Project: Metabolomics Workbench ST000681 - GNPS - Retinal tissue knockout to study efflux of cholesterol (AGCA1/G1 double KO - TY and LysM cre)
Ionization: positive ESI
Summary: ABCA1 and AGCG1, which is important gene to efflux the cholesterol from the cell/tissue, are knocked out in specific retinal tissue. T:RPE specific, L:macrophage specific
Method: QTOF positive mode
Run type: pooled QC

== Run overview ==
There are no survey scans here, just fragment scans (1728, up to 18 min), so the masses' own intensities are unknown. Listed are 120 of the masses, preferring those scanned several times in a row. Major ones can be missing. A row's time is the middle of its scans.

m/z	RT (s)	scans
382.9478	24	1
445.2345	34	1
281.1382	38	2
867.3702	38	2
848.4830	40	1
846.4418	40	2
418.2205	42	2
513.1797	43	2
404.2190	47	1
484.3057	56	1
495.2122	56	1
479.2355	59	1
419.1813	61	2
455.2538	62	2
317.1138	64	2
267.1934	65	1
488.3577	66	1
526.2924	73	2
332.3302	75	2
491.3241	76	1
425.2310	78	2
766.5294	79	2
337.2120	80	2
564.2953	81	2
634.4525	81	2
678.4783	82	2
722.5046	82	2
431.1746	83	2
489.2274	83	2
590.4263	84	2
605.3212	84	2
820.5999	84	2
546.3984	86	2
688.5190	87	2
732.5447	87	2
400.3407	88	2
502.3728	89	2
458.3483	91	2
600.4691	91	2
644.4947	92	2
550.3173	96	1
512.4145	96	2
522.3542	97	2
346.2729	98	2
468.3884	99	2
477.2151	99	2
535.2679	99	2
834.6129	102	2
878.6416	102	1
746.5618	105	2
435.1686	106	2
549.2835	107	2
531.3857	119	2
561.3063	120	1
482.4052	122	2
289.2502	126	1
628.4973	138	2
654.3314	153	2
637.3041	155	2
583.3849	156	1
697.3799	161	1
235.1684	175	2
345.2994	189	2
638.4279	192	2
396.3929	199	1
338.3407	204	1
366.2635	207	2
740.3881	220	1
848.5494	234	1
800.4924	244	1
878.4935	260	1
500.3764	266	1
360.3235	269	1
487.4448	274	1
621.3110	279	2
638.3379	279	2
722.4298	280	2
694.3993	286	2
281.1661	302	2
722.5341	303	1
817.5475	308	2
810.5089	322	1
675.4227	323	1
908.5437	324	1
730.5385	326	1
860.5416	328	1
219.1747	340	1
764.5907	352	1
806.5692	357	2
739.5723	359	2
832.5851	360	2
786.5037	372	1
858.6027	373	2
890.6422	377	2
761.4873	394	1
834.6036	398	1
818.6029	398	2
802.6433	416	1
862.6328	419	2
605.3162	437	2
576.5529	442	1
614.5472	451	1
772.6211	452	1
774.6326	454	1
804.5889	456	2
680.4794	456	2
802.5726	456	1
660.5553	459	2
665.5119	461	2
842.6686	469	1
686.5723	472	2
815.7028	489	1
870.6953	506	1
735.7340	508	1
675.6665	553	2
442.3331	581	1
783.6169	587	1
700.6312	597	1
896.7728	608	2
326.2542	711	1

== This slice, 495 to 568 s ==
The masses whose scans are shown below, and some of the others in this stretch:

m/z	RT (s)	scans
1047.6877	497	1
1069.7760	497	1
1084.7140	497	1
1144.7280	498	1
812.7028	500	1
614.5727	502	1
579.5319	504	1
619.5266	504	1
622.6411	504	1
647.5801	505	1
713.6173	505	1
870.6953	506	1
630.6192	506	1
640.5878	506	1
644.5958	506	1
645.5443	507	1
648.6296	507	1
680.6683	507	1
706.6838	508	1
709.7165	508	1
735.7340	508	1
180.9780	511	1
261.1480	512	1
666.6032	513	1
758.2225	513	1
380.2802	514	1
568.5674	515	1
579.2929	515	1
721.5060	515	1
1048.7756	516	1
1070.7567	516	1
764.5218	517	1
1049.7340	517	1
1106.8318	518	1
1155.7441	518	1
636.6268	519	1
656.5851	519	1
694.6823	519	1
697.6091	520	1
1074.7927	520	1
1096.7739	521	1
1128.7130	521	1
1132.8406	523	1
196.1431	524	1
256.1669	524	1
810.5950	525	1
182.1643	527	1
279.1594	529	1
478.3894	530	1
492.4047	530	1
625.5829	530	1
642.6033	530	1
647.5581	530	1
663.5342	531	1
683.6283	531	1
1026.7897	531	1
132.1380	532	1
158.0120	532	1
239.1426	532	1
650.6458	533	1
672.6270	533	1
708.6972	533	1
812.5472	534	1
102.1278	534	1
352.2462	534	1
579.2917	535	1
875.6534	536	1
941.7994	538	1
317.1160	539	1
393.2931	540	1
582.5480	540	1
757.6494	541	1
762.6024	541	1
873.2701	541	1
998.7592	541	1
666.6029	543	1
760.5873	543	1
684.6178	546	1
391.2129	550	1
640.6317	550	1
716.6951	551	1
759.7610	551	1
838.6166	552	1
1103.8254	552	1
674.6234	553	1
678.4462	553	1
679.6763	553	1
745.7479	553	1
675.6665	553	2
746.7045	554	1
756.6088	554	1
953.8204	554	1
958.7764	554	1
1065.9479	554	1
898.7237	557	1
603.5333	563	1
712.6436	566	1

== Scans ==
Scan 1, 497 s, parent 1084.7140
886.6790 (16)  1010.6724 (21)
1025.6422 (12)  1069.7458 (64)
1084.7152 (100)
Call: Ion formula probably C64H104KNO8P+. This ion alone may not settle the call.

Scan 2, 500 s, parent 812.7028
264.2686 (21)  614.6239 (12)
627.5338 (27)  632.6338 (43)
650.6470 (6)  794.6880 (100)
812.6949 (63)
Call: Ion C48H94NO8+, likely [M+H]+ of C48H93NO8; structure open. Class: Sphingolipids.
Annotated peaks: 264.2686 = C18H34N+; 614.6239 = C42H80NO+; 632.6338 = C42H82NO2+; 650.6470 = C42H84NO3+; 794.6880 = C48H92NO7+ (loss of H2O); 812.6949 = precursor

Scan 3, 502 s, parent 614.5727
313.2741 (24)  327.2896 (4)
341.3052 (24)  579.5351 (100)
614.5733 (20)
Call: Fragments are those of a diacylglycerol. Mass fits DG 16:0_18:0, C37H72O5, as [M+NH4]+.
Annotated peaks: 313.2741 = C19H37O3+; 327.2896 = C20H39O3+; 341.3052 = C21H41O3+; 579.5351 = C37H71O4+ (loss of H2O + NH3); 614.5733 = precursor

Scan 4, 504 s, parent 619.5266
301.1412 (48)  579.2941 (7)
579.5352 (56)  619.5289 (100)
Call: Comes out with scan 3, and the two masses fit one molecule, C37H72O5, as [M+NH4]+ there and [M+Na]+ here. So this ion is probably C37H72NaO5+.

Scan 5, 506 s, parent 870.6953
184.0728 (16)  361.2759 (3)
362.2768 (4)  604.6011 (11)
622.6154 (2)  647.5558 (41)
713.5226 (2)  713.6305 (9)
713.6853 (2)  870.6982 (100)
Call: Ion formula probably C50H97NO8P+.
Annotated peaks: 184.0728 = C5H15NO4P+; 604.6011 = C40H78NO2+; 622.6154 = C40H80NO3+; 870.6982 = precursor

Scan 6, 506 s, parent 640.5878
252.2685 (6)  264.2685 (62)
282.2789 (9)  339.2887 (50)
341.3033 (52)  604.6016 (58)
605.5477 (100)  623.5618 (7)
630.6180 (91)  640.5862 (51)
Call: Ion formula C39H78NO5+; adduct and structure open. Class: Glycerolipids.
Annotated peaks: 252.2685 = C17H34N+; 264.2685 = C18H34N+; 282.2789 = C18H36NO+; 339.2887 = C21H39O3+; 341.3033 = C21H41O3+; 605.5477 = C39H73O4+ (loss of H2O + NH3); 623.5618 = C39H75O5+ (loss of NH3); 640.5862 = precursor

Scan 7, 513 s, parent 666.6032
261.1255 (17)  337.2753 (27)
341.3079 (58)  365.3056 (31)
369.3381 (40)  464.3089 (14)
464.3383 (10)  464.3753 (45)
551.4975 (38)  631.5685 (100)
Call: Ion formula C41H80NO5+; adduct and structure open.
Annotated peaks: 341.3079 = C24H39N+•; 365.3056 = C23H41O3+; 369.3381 = C23H45O3+; 631.5685 = C41H75O4+ (loss of H2O + NH3)

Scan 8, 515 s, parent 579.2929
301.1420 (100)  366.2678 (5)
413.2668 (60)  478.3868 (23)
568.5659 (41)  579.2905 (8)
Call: Ion formula C32H44NaO8+; adduct and structure open.

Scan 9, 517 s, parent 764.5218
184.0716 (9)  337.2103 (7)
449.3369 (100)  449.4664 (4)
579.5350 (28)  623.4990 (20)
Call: Ion formula probably C43H75NO8P+. Class: Glycerophospholipids.
Annotated peaks: 449.3369 = C24H50O5P+; 579.5350 = C37H71O4+

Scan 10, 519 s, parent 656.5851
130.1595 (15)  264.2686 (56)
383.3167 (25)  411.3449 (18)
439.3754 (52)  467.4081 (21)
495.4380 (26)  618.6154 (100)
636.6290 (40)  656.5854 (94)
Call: Ion formula C39H78NO6+; adduct and structure open. Class: Glycerolipids.
Annotated peaks: 264.2686 = C18H34N+; 383.3167 = C23H43O4+; 411.3449 = C25H47O4+; 439.3754 = C27H51O4+; 467.4081 = C29H55O4+; 495.4380 = C31H59O4+; 656.5854 = precursor

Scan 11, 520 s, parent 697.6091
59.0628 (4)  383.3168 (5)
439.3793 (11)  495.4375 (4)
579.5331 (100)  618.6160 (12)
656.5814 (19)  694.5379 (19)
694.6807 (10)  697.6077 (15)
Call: Ion formula C41H81N2O6+; adduct and structure open. This ion alone may not settle the call.
Annotated peaks: 383.3168 = C23H43O4+; 439.3793 = C27H51O4+; 495.4375 = C31H59O4+; 579.5331 = C37H71O4+; 656.5814 = C39H78NO6+ (loss of C2H3N); 697.6077 = precursor

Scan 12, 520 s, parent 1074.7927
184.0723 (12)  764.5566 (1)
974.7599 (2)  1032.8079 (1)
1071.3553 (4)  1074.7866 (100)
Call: A weak lead: PC 58:12, C66H108NO8P, [M+H]+. This ion alone may not settle the call.
Annotated peaks: 184.0723 = C5H15NO4P+; 1074.7866 = precursor

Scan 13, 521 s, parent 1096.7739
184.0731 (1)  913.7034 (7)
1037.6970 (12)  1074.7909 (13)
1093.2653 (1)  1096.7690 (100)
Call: Elutes with scan 12, and together they fit one molecule, C66H108NO8P, as [M+H]+ there and [M+Na]+ here. That would make the ion C66H108NNaO8P+.
Annotated peaks: 1037.6970 = C63H99NaO8P+ (loss of C3H9N); 1096.7690 = precursor

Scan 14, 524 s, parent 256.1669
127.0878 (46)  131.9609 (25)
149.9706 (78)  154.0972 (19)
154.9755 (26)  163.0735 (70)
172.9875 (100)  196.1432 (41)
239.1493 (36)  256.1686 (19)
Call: No confident formula. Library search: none.

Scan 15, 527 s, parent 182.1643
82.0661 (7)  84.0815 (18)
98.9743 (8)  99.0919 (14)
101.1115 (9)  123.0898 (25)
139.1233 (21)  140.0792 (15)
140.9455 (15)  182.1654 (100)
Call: Ion formula probably C10H20N3+. This spectrum alone may not be enough to confirm it.

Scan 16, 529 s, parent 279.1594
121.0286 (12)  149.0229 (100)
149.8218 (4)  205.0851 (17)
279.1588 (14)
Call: Ion C16H23O4+, likely [M+H]+ of C16H22O4; structure open. Class: Benzene and substituted derivatives.
Chance of each structure for C16H22O4 [M+H]+: Octyl hydrogen phthalate, CCCCCCCCOC(=O)c1ccccc1C(=O)O, p=0.49; Dibutyl phthalate, CCCCOC(=O)c1ccccc1C(=O)OCCCC, p=0.13; Diisobutyl phthalate, CC(C)COC(=O)c1ccccc1C(=O)OCC(C)C, p=0.03; something else, p=0.35
Annotated peaks: 121.0286 = C7H5O2+; 149.0229 = C8H5O3+; 205.0851 = C12H13O3+ (loss of C4H10O); 279.1588 = precursor

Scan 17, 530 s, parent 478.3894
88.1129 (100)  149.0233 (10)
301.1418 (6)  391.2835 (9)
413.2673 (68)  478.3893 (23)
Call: Ion formula probably C29H52NO4+. This scan alone may not settle the call.
Annotated peaks: 88.1129 = C5H14N+; 149.0233 = C8H5O3+; 391.2835 = C24H39O4+ (loss of C5H13N); 478.3893 = precursor

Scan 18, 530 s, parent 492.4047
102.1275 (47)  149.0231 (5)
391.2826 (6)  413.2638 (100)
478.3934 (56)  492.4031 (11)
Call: Ion formula probably C30H54NO4+. This scan alone may not settle the call.

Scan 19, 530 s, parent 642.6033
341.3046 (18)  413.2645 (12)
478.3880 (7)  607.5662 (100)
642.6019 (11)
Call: Ion C39H80NO5+, likely [M+NH4]+ of C39H76O5; structure open. Class: Glycerolipids.
Annotated peaks: 341.3046 = C21H41O3+; 607.5662 = C39H75O4+ (loss of H2O + NH3); 642.6019 = precursor

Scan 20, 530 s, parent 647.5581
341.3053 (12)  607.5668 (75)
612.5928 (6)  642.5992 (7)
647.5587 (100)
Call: Elutes with scan 19, and together they fit one molecule, C39H76O5, as [M+NH4]+ there and [M+Na]+ here. So this ion is probably C39H76NaO5+.
Annotated peaks: 341.3053 = C21H41O3+; 647.5587 = precursor

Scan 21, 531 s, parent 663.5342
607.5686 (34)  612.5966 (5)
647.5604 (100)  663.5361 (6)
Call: Elutes with scan 19, and together they fit one molecule, C39H76O5, as [M+NH4]+ there and [M+K]+ here. The ion is then C39H76KO5+.

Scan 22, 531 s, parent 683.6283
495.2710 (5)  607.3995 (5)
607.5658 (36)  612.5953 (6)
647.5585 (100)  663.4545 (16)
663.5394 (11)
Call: Ion formula C41H83N2O5+; adduct and structure open. This ion alone may not settle the call. Some main peaks are unassigned, so the spectrum may be mixed.

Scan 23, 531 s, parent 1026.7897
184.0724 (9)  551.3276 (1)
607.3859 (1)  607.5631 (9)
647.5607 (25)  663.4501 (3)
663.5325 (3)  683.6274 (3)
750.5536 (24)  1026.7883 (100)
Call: A weak lead: PC 54:8, C62H108NO8P, [M+H]+.
Annotated peaks: 184.0724 = C5H15NO4P+; 607.5631 = C39H75O4+; 647.5607 = C41H75O5+; 1026.7883 = precursor

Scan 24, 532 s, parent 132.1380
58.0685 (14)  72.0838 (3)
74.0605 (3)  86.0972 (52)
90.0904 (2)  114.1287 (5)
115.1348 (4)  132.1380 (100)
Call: Ion C7H18NO+, likely [M+H]+ of C7H17NO; structure open.
Annotated peaks: 74.0605 = C3H8NO+ (loss of C4H10); 86.0972 = C5H12N+ (loss of C2H6O); 90.0904 = C4H12NO+ (loss of C3H6); 132.1380 = precursor

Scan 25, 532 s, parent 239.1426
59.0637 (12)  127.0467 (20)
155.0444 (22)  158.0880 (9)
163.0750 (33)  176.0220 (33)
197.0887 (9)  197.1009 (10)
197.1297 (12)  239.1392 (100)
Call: No confident formula. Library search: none.

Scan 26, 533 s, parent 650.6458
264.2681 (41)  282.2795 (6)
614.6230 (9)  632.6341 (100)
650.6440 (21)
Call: Level 3: Cer 18:1;O2/24:0 | C42H83NO3 | [M+H]+. Double-bond positions are not determined.
Annotated peaks: 264.2681 = C18H34N+; 282.2795 = C18H36NO+; 614.6230 = C42H80NO+ (loss of 2 H2O); 632.6341 = C42H82NO2+ (loss of H2O); 650.6440 = precursor

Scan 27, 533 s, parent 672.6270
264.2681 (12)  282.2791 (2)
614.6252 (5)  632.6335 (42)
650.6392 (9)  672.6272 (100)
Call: Comes out with scan 26, and together they fit one molecule, C42H83NO3, as [M+H]+ there and [M+Na]+ here. So this ion is probably C42H83NNaO3+.
Annotated peaks: 264.2681 = C18H34N+; 282.2791 = C18H36NO+; 614.6252 = C42H80NO+; 672.6272 = precursor

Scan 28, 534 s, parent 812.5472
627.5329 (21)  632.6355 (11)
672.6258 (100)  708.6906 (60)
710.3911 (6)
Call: Ion formula probably C44H79NO10P+. Some main peaks are unassigned, so the spectrum may be mixed.

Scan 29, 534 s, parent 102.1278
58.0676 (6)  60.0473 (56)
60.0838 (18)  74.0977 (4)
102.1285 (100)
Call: Ion formula probably C6H16N+.

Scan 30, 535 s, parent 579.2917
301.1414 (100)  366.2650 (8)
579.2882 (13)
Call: Ion formula probably C32H44NaO8+. This scan alone may not settle the call.

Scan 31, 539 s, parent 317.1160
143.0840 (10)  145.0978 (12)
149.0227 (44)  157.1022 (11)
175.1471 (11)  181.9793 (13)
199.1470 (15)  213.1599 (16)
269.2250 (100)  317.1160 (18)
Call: No confident formula. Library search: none.

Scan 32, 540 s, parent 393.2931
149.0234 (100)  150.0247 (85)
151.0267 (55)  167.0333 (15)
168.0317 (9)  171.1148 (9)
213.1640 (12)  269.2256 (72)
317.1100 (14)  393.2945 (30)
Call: No confident formula. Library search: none.

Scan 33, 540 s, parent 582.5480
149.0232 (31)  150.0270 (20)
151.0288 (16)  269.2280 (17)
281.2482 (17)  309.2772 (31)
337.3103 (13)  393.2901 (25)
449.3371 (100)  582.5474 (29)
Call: Ion formula probably C36H72NO4+. This scan alone may not settle the call. Some main peaks are unassigned, so the spectrum may be mixed.

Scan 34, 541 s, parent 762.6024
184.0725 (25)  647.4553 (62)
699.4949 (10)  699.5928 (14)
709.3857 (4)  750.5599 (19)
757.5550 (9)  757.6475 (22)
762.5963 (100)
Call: Ion formula C42H85NO8P+; adduct and structure open.

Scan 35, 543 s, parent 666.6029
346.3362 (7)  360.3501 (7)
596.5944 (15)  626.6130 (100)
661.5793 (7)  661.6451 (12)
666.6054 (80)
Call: Reads as inorganic or metal-containing ion.

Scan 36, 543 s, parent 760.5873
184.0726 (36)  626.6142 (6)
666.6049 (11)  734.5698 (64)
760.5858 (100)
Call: Level 3: PC 34:1 | C42H82NO8P | [M+H]+. Sum composition; the individual chains are not resolved.
Annotated peaks: 184.0726 = C5H15NO4P+; 666.6049 = C41H80NO5+ (loss of CH3O3P); 734.5698 = C40H81NO8P+ (loss of C2H2); 760.5858 = precursor

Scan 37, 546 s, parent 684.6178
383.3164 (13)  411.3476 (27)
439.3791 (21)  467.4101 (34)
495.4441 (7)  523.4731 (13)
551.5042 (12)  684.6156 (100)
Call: [M+NH4]+ of TG 38:0, C41H78O6 (rule-based lipid annotation).
Annotated peaks: 383.3164 = C23H43O4+; 411.3476 = C25H47O4+; 439.3791 = C27H51O4+; 467.4101 = C29H55O4+; 523.4731 = C33H63O4+; 551.5042 = C35H67O4+; 684.6156 = precursor

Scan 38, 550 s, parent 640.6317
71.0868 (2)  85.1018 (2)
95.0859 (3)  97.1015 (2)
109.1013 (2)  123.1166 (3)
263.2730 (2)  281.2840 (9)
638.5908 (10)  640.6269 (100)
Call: By mass alone: 123.1166 C9H15+, 109.1013 C8H13+, 97.1015 C7H13+, 95.0859 C7H11+, 85.1018 C6H13+. No confident formula. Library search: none.

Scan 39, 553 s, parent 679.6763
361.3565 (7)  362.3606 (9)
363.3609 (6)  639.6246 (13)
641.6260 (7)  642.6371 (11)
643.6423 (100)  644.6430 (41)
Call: Reads as inorganic or metal-containing ion.

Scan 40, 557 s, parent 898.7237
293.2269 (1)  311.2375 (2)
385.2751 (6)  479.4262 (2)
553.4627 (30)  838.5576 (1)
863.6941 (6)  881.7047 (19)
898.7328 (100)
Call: Ion formula probably C59H96NO5+.
Annotated peaks: 293.2269 = C22H29+; 311.2375 = C22H31O+; 385.2751 = C25H37O3+; 479.4262 = C34H55O+; 553.4627 = C37H61O3+; 863.6941 = C59H91O4+ (loss of H2O + NH3); 881.7047 = C59H93O5+ (loss of NH3); 898.7328 = precursor

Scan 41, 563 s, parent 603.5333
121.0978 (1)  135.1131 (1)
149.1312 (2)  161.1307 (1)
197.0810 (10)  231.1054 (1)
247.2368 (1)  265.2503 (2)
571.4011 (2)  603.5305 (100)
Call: Ion formula probably C39H71O4+.
Annotated peaks: 149.1312 = C11H17+; 197.0810 = C10H13O4+; 603.5305 = precursor

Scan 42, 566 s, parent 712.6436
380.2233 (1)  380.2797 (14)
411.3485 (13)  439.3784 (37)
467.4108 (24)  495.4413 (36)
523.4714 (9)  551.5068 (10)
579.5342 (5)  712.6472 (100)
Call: Ion formula C43H86NO6+; adduct and structure open. Class: Glycerolipids.
Annotated peaks: 380.2797 = C22H38NO4+; 411.3485 = C25H47O4+; 439.3784 = C27H51O4+; 467.4108 = C29H55O4+; 495.4413 = C31H59O4+; 523.4714 = C33H63O4+; 579.5342 = C37H71O4+; 712.6472 = precursor

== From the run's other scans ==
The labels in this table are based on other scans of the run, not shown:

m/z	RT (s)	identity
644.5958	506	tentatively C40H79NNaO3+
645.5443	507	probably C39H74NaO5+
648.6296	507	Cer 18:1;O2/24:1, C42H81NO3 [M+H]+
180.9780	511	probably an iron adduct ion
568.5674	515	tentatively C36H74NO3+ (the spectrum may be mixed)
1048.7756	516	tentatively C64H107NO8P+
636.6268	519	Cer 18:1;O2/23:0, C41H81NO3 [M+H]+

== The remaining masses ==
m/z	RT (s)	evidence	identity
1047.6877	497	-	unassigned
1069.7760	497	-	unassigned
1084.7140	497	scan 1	tentatively C64H104KNO8P+
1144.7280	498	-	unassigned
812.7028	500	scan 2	probably C48H93NO8 [M+H]+
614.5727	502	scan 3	DG 16:0_18:0, C37H72O5 [M+NH4]+
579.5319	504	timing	probably [M+H-H2O]+ of the molecule that gives 614.5727 (DG 16:0_18:0)
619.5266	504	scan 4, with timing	probably [M+Na]+ of the molecule that gives 614.5727 (DG 16:0_18:0)
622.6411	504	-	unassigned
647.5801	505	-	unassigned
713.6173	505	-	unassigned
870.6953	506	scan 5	tentatively C50H97NO8P+
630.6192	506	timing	probably [M+H-H2O]+ of the molecule that gives 648.6296 (Cer 18:1;O2/24:1)
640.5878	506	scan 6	C39H78NO5+
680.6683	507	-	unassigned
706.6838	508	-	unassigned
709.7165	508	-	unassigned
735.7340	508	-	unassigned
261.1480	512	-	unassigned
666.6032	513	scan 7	C41H80NO5+
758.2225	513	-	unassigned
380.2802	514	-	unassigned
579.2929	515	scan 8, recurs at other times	C32H44NaO8+ (perhaps background, or a peak's tail)
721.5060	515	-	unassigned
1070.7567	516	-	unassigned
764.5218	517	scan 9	tentatively C43H75NO8P+
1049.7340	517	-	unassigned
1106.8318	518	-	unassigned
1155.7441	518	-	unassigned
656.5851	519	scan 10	C39H78NO6+
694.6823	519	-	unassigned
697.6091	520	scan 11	probably C41H81N2O6+
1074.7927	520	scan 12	tentatively PC 58:12, C66H108NO8P [M+H]+
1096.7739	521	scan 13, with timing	probably [M+Na]+ of the molecule that gives 1074.7927 (tentatively PC 58:12)
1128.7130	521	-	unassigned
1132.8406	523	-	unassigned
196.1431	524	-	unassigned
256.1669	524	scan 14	unassigned
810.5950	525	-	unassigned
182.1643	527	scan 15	tentatively C10H20N3+
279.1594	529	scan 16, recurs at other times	probably C16H22O4 [M+H]+ (perhaps background, or a peak's tail)
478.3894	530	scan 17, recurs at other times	tentatively C29H52NO4+ (perhaps background, or a peak's tail)
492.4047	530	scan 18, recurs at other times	tentatively C30H54NO4+ (perhaps background, or a peak's tail)
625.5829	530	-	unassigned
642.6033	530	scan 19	probably C39H76O5 [M+NH4]+
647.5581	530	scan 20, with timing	probably [M+Na]+ of the molecule that gives 642.6033 (C39H76O5)
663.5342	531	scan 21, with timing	probably [M+K]+ of the molecule that gives 642.6033 (C39H76O5)
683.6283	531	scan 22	probably C41H83N2O5+ (the spectrum may be mixed)
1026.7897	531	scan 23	tentatively PC 54:8, C62H108NO8P [M+H]+
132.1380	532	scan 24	probably C7H17NO [M+H]+
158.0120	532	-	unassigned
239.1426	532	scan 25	unassigned
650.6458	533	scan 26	Cer 18:1;O2/24:0, C42H83NO3 [M+H]+
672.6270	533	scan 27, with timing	probably [M+Na]+ of the molecule that gives 650.6458 (Cer 18:1;O2/24:0)
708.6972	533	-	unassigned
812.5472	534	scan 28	tentatively C44H79NO10P+ (the spectrum may be mixed)
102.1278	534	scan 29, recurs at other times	tentatively C6H16N+ (perhaps background, or a peak's tail)
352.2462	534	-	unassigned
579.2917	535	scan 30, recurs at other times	tentatively C32H44NaO8+ (perhaps background, or a peak's tail)
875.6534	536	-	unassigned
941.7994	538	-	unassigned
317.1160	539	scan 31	unassigned
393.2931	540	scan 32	unassigned
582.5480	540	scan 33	tentatively C36H72NO4+ (the spectrum may be mixed)
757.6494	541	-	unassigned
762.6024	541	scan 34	probably C42H85NO8P+
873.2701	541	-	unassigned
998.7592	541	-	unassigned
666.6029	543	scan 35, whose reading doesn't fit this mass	unassigned
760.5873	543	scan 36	PC 34:1, C42H82NO8P [M+H]+
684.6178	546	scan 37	TG 38:0, C41H78O6 [M+NH4]+
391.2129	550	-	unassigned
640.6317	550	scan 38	unassigned
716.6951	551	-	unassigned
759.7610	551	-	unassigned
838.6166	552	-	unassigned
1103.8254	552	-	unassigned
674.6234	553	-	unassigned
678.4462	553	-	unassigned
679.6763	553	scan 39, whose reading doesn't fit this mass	unassigned
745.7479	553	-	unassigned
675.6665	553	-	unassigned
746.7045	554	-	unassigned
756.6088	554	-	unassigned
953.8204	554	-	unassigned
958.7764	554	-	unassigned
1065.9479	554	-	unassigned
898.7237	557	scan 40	tentatively C59H96NO5+
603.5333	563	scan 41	tentatively C39H71O4+
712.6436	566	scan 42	C43H86NO6+

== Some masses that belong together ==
- At 502 s, 3 masses probably come from one molecule, DG 16:0_18:0 (C37H72O5): 614.5727 [M+NH4]+, 619.5266 [M+Na]+ and 579.5319 [M+H-H2O]+.
- At 507 s, 2 masses probably come from one molecule, Cer 18:1;O2/24:1 (C42H81NO3): 648.6296 [M+H]+ and 630.6192 [M+H-H2O]+.
- At 520 s, 2 masses probably come from one molecule, tentatively PC 58:12 (C66H108NO8P): 1074.7927 [M+H]+ and 1096.7739 [M+Na]+.
- At 530 s, 3 masses probably come from one molecule, C39H76O5: 642.6033 [M+NH4]+, 647.5581 [M+Na]+ and 663.5342 [M+K]+.
- At 533 s, 2 masses probably come from one molecule, Cer 18:1;O2/24:0 (C42H83NO3): 650.6458 [M+H]+ and 672.6270 [M+Na]+.